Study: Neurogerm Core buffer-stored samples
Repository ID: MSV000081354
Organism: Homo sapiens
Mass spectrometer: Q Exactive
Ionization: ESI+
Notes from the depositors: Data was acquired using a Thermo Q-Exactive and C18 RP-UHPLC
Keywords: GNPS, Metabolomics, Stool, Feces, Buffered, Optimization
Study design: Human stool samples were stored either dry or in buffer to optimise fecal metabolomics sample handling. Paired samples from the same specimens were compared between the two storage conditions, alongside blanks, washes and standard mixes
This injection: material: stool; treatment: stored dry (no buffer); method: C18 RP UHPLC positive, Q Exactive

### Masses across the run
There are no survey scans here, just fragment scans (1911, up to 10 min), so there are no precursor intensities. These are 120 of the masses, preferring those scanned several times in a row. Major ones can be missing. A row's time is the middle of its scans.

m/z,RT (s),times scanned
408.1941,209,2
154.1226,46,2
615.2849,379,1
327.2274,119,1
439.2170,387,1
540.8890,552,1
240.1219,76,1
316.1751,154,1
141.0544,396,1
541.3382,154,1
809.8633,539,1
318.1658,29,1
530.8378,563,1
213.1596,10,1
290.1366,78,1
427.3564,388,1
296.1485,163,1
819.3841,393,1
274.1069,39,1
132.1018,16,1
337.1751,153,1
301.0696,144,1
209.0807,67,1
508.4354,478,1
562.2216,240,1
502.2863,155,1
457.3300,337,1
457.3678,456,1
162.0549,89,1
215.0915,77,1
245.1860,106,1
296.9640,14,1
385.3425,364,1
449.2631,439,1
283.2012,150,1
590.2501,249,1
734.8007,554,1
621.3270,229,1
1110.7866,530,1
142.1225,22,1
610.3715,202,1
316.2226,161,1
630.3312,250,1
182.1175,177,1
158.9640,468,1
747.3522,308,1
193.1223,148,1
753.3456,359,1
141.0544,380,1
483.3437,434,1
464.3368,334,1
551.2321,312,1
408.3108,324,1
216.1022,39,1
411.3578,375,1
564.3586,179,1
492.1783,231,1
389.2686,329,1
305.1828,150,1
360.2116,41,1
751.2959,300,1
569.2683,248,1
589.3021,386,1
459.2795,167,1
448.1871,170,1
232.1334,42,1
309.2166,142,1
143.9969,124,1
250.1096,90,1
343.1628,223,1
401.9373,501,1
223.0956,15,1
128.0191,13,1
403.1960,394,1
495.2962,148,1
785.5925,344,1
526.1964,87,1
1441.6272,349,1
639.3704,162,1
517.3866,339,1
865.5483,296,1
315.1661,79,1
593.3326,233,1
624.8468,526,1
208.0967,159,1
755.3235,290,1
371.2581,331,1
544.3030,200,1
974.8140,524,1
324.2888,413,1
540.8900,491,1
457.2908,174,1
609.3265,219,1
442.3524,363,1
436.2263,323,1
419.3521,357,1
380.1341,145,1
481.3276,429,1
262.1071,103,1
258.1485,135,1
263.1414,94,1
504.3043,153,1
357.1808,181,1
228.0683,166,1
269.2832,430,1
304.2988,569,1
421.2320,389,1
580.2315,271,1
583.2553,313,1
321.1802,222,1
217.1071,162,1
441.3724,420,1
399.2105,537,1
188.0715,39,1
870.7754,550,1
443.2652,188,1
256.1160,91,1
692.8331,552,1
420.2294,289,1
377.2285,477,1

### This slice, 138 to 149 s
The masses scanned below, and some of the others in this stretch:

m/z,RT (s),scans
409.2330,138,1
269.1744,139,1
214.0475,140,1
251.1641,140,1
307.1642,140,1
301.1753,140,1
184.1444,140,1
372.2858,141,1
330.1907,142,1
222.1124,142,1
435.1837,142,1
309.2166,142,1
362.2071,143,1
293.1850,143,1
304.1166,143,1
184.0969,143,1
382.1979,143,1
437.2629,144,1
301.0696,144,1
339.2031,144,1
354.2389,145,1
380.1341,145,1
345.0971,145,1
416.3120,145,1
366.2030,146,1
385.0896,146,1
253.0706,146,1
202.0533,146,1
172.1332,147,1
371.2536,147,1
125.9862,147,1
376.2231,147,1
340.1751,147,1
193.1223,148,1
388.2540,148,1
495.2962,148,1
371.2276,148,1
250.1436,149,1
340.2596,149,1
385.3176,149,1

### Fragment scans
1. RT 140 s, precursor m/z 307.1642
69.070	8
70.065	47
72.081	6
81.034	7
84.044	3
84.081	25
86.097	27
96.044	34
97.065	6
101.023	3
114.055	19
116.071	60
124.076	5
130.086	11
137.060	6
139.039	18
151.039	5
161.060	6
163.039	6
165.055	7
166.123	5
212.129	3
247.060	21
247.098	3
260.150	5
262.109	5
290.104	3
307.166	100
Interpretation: Composition C16H23N2O4+; not identified further. Confidence 0.94. Class: Carboxylic acids and derivatives.
Assigned peaks:
69.070: C5H9+
70.065: C4H8N+
72.081: C4H10N+
81.034: C5H5O+
84.044: C4H6NO+
84.081: C5H10N+
86.097: C5H12N+
96.044: C5H6NO+
97.065: C6H9O+
101.023: C4H5O3+
114.055: C5H8NO2+
116.071: C5H10NO2+
124.076: C7H10NO+
130.086: C6H12NO2+
137.060: C8H9O2+
139.039: C7H7O3+
151.039: C8H7O3+
161.060: C10H9O2+
163.039: C9H7O3+
165.055: C9H9O3+
166.123: C10H16NO+
212.129: C11H18NO3+
247.098: C14H15O4+
307.166: C16H23N2O4+ precursor

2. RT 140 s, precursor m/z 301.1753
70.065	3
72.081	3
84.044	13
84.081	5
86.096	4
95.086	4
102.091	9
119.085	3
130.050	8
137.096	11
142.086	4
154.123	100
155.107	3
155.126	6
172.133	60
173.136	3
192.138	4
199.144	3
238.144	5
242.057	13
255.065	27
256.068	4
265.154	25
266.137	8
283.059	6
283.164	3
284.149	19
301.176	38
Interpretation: Likely formula C14H24N2O5 ([M+H]+, ion C14H25N2O5+). Confidence 0.96. Class: Carboxylic acids and derivatives.
Candidates for C14H24N2O5 [M+H]+, with the chance of each:
NC(CCC(=O)NCC1(CC(=O)O)CCCCC1)C(=O)O (in silico), p=22%
something else, p=78%
Assigned peaks:
84.044: C4H6NO+
84.081: C5H10N+
86.096: C5H12N+
102.091: C5H12NO+
130.050: C5H8NO3+
137.096: C9H13O+
142.086: C7H12NO2+
154.123: C9H16NO+
172.133: C9H18NO2+
238.144: C13H20NO3+
265.154: C14H21N2O3+
284.149: C14H22NO5+
301.176: C14H25N2O5+ precursor

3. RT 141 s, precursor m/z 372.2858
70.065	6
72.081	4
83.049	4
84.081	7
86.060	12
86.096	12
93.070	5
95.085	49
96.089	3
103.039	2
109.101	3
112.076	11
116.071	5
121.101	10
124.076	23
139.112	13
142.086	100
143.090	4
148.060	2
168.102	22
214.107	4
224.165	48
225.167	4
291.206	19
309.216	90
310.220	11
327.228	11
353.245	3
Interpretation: Precursor loses C2H7N to 327.228. By mass alone: 142.086 C7H12NO2+, 139.112 C9H15O+, 124.076 C7H10NO+, 121.101 C9H13+, 112.076 C6H10NO+, 95.085 C7H11+, 86.096 C5H12N+, 86.060 C4H8NO+, 84.081 C5H10N+, 70.065 C4H8N+. Ranked ion formulas (unconfirmed): C19H38N3O4+, score 0.40. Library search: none.

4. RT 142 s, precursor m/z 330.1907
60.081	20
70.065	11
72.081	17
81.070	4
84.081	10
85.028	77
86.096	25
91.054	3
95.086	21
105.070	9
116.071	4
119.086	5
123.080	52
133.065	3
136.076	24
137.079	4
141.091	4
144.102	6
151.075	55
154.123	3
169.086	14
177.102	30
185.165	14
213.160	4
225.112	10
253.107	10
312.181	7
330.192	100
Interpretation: Fragments are those of a acylcarnitine. Mass fits CAR 9:2;O2, C16H27NO6, as [M+H]+. Only the carbons, unsaturation and extra oxygens of the chain are known.
Assigned peaks:
60.081: C3H10N+
70.065: C4H8N+
72.081: C4H10N+
81.070: C6H9+
84.081: C5H10N+
85.028: C4H5O2+
86.096: C5H12N+
95.086: C7H11+
105.070: C8H9+
116.071: C5H10NO2+
119.086: C9H11+
123.080: C8H11O+
133.065: C9H9O+
136.076: C8H10NO+
141.091: C8H13O2+
144.102: C7H14NO2+
151.075: C9H11O2+
154.123: C9H16NO+
169.086: C9H13O3+
225.112: C12H17O4+
253.107: C13H17O5+
312.181: C16H26NO5+
330.192: C16H28NO6+ precursor

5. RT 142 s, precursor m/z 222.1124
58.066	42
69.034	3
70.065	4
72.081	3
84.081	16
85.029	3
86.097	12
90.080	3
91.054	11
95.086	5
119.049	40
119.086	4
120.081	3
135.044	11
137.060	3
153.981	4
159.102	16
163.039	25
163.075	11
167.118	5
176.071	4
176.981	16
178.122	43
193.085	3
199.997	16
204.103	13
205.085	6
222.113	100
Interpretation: Composition C12H16NO3+; not identified further. Confidence 0.99.
Assigned peaks:
58.066: C3H8N+
69.034: C4H5O+
70.065: C4H8N+
72.081: C4H10N+
84.081: C5H10N+
85.029: C4H5O2+
86.097: C5H12N+
91.054: C7H7+
95.086: C7H11+
119.049: C8H7O+
119.086: C9H11+
120.081: C8H10N+
135.044: C8H7O2+
137.060: C8H9O2+
163.039: C9H7O3+
163.075: C10H11O2+
176.071: C10H10NO2+
178.122: C11H16NO+
204.103: C12H14NO2+
205.085: C12H13O3+
222.113: C12H16NO3+ precursor

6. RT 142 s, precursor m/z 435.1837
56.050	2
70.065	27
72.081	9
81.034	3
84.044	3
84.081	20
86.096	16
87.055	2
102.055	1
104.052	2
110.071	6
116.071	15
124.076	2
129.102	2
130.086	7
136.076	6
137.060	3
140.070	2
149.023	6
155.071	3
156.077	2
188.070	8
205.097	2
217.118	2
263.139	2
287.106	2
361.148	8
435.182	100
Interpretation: By mass alone: 155.071 C8H11O3+, 136.076 C8H10NO+, 130.086 C6H12NO2+, 116.071 C5H10NO2+, 110.071 C5H8N3+, 102.055 C4H8NO2+, 87.055 C3H7N2O+, 86.096 C5H12N+, 84.081 C5H10N+, 84.044 C4H6NO+, 81.034 C5H5O+, 72.081 C4H10N+, 70.065 C4H8N+, 56.050 C3H6N+. Commonly read as 136.076 (tyrosine immonium), 110.071 (histidine immonium), 86.096 (leucine or isoleucine immonium), though other structures fit. Formula: undetermined. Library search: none.

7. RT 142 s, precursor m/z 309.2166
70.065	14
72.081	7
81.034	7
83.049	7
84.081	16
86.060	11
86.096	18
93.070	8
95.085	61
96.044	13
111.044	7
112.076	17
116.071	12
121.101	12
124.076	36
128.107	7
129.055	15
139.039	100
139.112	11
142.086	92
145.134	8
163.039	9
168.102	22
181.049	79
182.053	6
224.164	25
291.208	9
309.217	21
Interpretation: Tentative composition C17H29N2O3+. Confidence 0.80.
Assigned peaks:
70.065: C4H8N+
72.081: C4H10N+
81.034: C5H5O+
83.049: C5H7O+
84.081: C5H10N+
86.060: C4H8NO+
86.096: C5H12N+
93.070: C7H9+
95.085: C7H11+
96.044: C5H6NO+
111.044: C6H7O2+
112.076: C6H10NO+
116.071: C5H10NO2+
121.101: C9H13+
124.076: C7H10NO+
128.107: C7H14NO+
129.055: C6H9O3+
139.039: C7H7O3+
139.112: C9H15O+
142.086: C7H12NO2+
145.134: C7H17N2O+
163.039: C9H7O3+
168.102: C9H14NO2+
224.164: C13H22NO2+
291.208: C17H27N2O2+
309.217: C17H29N2O3+ precursor

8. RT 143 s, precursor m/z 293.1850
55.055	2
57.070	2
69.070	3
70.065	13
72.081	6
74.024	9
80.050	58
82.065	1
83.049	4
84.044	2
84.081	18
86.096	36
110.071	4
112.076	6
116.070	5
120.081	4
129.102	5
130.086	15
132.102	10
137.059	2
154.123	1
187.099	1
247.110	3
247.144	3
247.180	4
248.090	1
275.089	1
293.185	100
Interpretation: Composition C16H25N2O3+; not identified further. Confidence 0.96. Class: Carboxylic acids and derivatives.
Candidates for C16H25N2O3 [M]+, with the chance of each:
CC(C)CC(NC(=O)CCCC[n+]1ccccc1)C(=O)O, p=20%
something else, p=80%
Assigned peaks:
69.070: C5H9+
70.065: C4H8N+
72.081: C4H10N+
74.024: C2H4NO2+
80.050: C5H6N+
83.049: C5H7O+
84.081: C5H10N+
86.096: C5H12N+
112.076: C6H10NO+
116.070: C5H10NO2+
120.081: C8H10N+
129.102: C6H13N2O+
130.086: C6H12NO2+
132.102: C6H14NO2+
247.144: C14H19N2O2+
247.180: C15H23N2O+
293.185: C16H25N2O3+ precursor

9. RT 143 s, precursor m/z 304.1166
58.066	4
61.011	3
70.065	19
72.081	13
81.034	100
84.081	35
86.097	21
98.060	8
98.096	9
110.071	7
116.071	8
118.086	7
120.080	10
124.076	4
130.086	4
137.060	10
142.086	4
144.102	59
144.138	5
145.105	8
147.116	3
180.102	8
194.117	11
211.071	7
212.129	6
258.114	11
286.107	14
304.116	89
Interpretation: Tentative composition C16H18NO5+. Confidence 0.59.
Assigned peaks:
70.065: C4H8N+
72.081: C4H10N+
81.034: C5H5O+
84.081: C5H10N+
86.097: C5H12N+
98.060: C5H8NO+
98.096: C6H12N+
116.071: C5H10NO2+
118.086: C5H12NO2+
120.080: C8H10N+
137.060: C8H9O2+
180.102: C10H14NO2+
286.107: C16H16NO4+
304.116: C16H18NO5+ precursor

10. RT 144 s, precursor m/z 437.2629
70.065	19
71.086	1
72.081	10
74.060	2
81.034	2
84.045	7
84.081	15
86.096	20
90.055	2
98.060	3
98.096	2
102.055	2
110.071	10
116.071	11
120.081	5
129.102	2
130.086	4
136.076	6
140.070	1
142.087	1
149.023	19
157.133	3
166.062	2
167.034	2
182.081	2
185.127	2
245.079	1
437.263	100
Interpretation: By mass alone: 157.133 C8H17N2O+, 142.087 C7H12NO2+, 136.076 C8H10NO+, 130.086 C6H12NO2+, 129.102 C6H13N2O+, 120.081 C8H10N+, 116.071 C5H10NO2+, 110.071 C5H8N3+, 102.055 C4H8NO2+, 98.096 C6H12N+, 90.055 C3H8NO2+, 86.096 C5H12N+, 84.081 C5H10N+, 84.045 C4H6NO+, 81.034 C5H5O+, 74.060 C3H8NO+, 72.081 C4H10N+, 71.086 C5H11+, 70.065 C4H8N+. Commonly read as 136.076 (tyrosine immonium), 120.081 (phenylalanine immonium), 110.071 (histidine immonium), though other structures fit. Ranked ion formulas (unconfirmed): C23H37N2O6+, score 0.12. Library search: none.

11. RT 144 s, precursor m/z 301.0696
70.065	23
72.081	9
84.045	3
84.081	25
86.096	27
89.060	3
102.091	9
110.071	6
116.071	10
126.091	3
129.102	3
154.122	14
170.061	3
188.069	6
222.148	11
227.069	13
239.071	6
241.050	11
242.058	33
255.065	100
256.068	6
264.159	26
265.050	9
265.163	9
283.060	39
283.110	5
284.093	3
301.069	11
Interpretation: Precursor loses H2O to 283.060, CH2O2 to 255.065, C2H2O3 to 227.069. By mass alone: 116.071 C5H10NO2+, 110.071 C5H8N3+, 102.091 C5H12NO+, 86.096 C5H12N+, 84.081 C5H10N+, 72.081 C4H10N+, 70.065 C4H8N+. Commonly read as 86.096 (leucine or isoleucine immonium), 84.081 (lysine or pipecolate immonium), 70.065 (proline immonium), though other structures fit. Ranked ion formulas (unconfirmed): C10H14N4O5P+, score 0.36; C11H14ClN4O4+, score 0.30. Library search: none.

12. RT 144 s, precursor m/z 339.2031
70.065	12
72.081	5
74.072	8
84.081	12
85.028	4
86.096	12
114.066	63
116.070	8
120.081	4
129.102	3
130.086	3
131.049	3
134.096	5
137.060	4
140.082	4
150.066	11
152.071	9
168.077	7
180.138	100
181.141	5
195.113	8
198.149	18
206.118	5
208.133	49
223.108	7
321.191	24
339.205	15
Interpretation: Ranked ion formulas (unconfirmed): C16H27N4O4+, score 0.78. The first would be C16H26N4O4 as [M+H]+. Under C16H27N4O4+: fragment formulas: 321.191 C16H25N4O3+, 223.108 C11H15N2O3+, 208.133 C12H18NO2+, 206.118 C12H16NO2+, 198.149 C11H20NO2+, 195.113 C10H15N2O2+, 180.138 C11H18NO+, 168.077 C7H10N3O2+, 152.071 C8H10NO2+, 150.066 C7H8N3O+, 134.096 C9H12N+, 114.066 C4H8N3O+, 86.096 C5H12N+, 84.081 C5H10N+, 72.081 C4H10N+, 70.065 C4H8N+. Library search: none.

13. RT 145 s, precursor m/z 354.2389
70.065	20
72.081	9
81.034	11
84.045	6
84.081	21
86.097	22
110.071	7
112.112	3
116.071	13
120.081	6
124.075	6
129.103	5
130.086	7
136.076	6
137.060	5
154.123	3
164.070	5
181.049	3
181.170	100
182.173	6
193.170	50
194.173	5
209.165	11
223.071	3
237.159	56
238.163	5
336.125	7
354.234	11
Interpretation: Likely formula C18H31N3O4 ([M+H]+, ion C18H32N3O4+). Confidence 0.78.
Assigned peaks:
70.065: C4H8N+
72.081: C4H10N+
81.034: C5H5O+
84.045: C4H6NO+
84.081: C5H10N+
86.097: C5H12N+
110.071: C5H8N3+
116.071: C5H10NO2+
120.081: C8H10N+
124.075: C7H10NO+
129.103: C6H13N2O+
130.086: C6H12NO2+
136.076: C8H10NO+
137.060: C8H9O2+
164.070: C9H10NO2+
181.170: C11H21N2+
193.170: C12H21N2+
209.165: C12H21N2O+
237.159: C13H21N2O2+

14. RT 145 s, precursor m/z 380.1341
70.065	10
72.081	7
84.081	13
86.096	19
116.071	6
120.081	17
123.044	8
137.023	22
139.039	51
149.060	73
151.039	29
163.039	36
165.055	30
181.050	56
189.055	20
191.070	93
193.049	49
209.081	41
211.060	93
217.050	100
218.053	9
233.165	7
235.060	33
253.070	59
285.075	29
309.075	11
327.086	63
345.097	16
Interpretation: Likely formula C18H18O8 ([M+NH4]+, ion C18H22NO8+). Confidence 0.99.
Assigned peaks:
123.044: C7H7O2+
137.023: C7H5O3+
139.039: C7H7O3+
149.060: C9H9O2+
151.039: C8H7O3+
163.039: C9H7O3+
165.055: C9H9O3+
181.050: C9H9O4+
189.055: C11H9O3+
191.070: C11H11O3+
193.049: C10H9O4+
209.081: C11H13O4+
211.060: C10H11O5+
217.050: C12H9O4+
235.060: C12H11O5+
253.070: C12H13O6+
285.075: C16H13O5+
309.075: C18H13O5+
327.086: C18H15O6+
345.097: C18H17O7+

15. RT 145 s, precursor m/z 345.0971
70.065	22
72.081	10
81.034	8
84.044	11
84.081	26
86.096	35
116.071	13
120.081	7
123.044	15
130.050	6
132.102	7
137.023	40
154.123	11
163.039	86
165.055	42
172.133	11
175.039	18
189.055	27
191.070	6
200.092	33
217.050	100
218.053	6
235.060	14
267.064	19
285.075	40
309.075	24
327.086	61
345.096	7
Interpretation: Comes out with scan 14, and the two masses fit one molecule, C18H18O8, as [M+NH4]+ there and [M+H-H2O]+ here. From this scan alone: Precursor loses H2O to 327.086, 2 H2O to 309.075, C2H4O2 to 285.075. By mass alone: 154.123 C9H16NO+, 130.050 C5H8NO3+, 123.044 C7H7O2+, 120.081 C8H10N+, 116.071 C5H10NO2+, 86.096 C5H12N+, 84.081 C5H10N+, 84.044 C4H6NO+, 81.034 C5H5O+, 72.081 C4H10N+, 70.065 C4H8N+. Commonly read as 86.096 (leucine or isoleucine immonium), 84.081 (lysine or pipecolate immonium), 70.065 (proline immonium), though other structures fit. Formula: undetermined. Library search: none.

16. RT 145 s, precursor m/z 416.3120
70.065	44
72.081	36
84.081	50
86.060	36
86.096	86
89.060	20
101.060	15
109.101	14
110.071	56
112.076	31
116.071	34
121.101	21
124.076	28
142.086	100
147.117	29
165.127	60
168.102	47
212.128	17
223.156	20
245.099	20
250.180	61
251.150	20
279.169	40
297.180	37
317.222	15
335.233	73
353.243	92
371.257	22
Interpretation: By mass alone: 165.127 C11H17O+, 147.117 C11H15+, 142.086 C7H12NO2+, 124.076 C7H10NO+, 121.101 C9H13+, 116.071 C5H10NO2+, 112.076 C6H10NO+, 110.071 C5H8N3+, 109.101 C8H13+, 101.060 C5H9O2+, 89.060 C4H9O2+, 86.096 C5H12N+, 86.060 C4H8NO+, 84.081 C5H10N+, 72.081 C4H10N+, 70.065 C4H8N+. Commonly read as 110.071 (histidine immonium), 89.060 (polyethylene glycol unit), 86.096 (leucine or isoleucine immonium), though other structures fit. Ranked ion formulas (unconfirmed): C21H42N3O5+, score 0.27. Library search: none.

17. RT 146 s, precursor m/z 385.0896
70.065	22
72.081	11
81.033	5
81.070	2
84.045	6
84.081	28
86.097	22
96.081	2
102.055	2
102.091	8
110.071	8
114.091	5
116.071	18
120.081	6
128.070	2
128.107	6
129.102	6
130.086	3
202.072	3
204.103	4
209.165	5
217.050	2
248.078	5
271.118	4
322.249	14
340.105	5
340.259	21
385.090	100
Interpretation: Comes out with scan 14, and together they fit one molecule, C18H18O8, as [M+NH4]+ there and [M+Na]+ here. Going by this scan only: By mass alone: 130.086 C6H12NO2+, 120.081 C8H10N+, 116.071 C5H10NO2+, 110.071 C5H8N3+, 102.091 C5H12NO+, 102.055 C4H8NO2+, 96.081 C6H10N+, 86.097 C5H12N+, 84.081 C5H10N+, 84.045 C4H6NO+, 81.070 C6H9+, 81.033 C5H5O+, 72.081 C4H10N+, 70.065 C4H8N+. Commonly read as 120.081 (phenylalanine immonium), 110.071 (histidine immonium), 86.097 (leucine or isoleucine immonium), though other structures fit. Ranked ion formulas (unconfirmed): C12H21N2O10S+, score 0.10. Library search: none.

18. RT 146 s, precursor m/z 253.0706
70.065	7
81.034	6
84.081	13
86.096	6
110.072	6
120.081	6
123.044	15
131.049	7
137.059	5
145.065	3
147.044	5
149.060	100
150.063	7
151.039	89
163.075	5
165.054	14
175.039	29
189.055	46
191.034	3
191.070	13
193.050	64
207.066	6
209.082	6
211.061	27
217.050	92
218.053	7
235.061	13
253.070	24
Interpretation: Level 4: C12H13O6+.
Assigned peaks:
81.034: C5H5O+
123.044: C7H7O2+
131.049: C9H7O+
137.059: C8H9O2+
147.044: C9H7O2+
149.060: C9H9O2+
151.039: C8H7O3+
163.075: C10H11O2+
165.054: C9H9O3+
175.039: C10H7O3+
189.055: C11H9O3+
191.070: C11H11O3+
193.050: C10H9O4+
207.066: C11H11O4+
209.082: C11H13O4+
211.061: C10H11O5+
217.050: C12H9O4+
253.070: C12H13O6+ precursor

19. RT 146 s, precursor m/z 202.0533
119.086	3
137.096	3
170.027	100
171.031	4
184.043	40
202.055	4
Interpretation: Likely formula C8H11NO3S ([M+H]+, ion C8H12NO3S+). Confidence 0.83.
Assigned peaks:
170.027: C7H8NO2S+
184.043: C8H10NO2S+
202.055: C8H12NO3S+ precursor

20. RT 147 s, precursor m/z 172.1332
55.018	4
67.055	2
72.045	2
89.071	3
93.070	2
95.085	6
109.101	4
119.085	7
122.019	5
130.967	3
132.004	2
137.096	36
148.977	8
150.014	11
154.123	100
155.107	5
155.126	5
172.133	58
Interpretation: Neutral formula C9H17NO2 ([M+H]+); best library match gabapentin, SMILES NCC1(CC(=O)O)CCCCC1.
Assigned peaks:
55.018: C3H3O+
67.055: C5H7+
93.070: C7H9+
95.085: C7H11+
109.101: C8H13+
119.085: C9H11+
137.096: C9H13O+
154.123: C9H16NO+
155.107: C9H15O2+
172.133: C9H18NO2+ precursor

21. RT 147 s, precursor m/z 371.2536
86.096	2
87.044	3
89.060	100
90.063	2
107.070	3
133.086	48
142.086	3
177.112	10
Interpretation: Tentative composition C19H35N2O5+. A better scan would help confirm this. Confidence 0.83.

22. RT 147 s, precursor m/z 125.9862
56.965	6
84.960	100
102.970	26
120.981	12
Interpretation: Likely calcium adduct ion: CaC3H4NO2+. Confidence 0.65.

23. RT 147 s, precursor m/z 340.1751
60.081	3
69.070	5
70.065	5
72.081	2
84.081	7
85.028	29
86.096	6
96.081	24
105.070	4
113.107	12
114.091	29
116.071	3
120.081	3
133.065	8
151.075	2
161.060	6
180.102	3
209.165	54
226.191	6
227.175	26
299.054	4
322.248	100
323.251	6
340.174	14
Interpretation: Composition C17H26NO6+; not identified further. A better scan would help confirm this.

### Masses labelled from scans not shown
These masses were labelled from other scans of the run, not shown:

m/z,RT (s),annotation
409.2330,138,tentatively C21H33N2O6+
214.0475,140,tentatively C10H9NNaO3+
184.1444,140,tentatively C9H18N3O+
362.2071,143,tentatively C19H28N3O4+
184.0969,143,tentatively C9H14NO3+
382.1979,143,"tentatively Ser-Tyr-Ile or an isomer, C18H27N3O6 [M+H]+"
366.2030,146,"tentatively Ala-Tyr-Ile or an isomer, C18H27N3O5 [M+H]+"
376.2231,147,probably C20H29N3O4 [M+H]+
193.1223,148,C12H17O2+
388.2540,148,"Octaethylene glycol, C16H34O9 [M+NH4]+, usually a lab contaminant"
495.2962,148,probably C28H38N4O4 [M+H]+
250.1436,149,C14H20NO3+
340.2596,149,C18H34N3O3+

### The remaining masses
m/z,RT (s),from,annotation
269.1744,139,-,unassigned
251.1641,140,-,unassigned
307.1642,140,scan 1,C16H23N2O4+
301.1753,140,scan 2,probably C14H24N2O5 [M+H]+
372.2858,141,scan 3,unassigned
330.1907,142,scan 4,"CAR 9:2;O2, C16H27NO6 [M+H]+"
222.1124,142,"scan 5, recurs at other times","C12H16NO3+ (perhaps background, or a peak's tail)"
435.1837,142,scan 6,unassigned
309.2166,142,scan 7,tentatively C17H29N2O3+
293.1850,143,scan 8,C16H25N2O3+
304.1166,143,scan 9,tentatively C16H18NO5+
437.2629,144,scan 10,unassigned
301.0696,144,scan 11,unassigned
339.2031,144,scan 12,unassigned
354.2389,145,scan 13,probably C18H31N3O4 [M+H]+
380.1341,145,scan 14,probably C18H18O8 [M+NH4]+
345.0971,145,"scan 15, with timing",probably [M+H-H2O]+ of the molecule that gives 380.1341 (C18H18O8)
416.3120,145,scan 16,unassigned
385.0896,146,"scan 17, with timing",probably [M+Na]+ of the molecule that gives 380.1341 (C18H18O8)
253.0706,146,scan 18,C12H13O6+
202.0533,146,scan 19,probably C8H11NO3S [M+H]+
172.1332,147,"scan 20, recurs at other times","putatively gabapentin, C9H17NO2 [M+H]+ (perhaps background, or a peak's tail)"
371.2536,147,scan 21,tentatively C19H35N2O5+
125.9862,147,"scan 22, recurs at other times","probably a calcium adduct ion (perhaps background, or a peak's tail)"
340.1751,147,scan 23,probably C17H26NO6+
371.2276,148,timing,"probably [M+H]+ of the molecule that gives 388.2540 (Octaethylene glycol), usually a lab contaminant"
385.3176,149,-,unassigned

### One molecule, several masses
- At 145 s, 3 masses probably come from one molecule, C18H18O8: 380.1341 [M+NH4]+, 385.0896 [M+Na]+ and 345.0971 [M+H-H2O]+.
- At 148 s, 2 masses probably come from one molecule, Octaethylene glycol (C16H34O9), usually a lab contaminant: 388.2540 [M+NH4]+ and 371.2276 [M+H]+.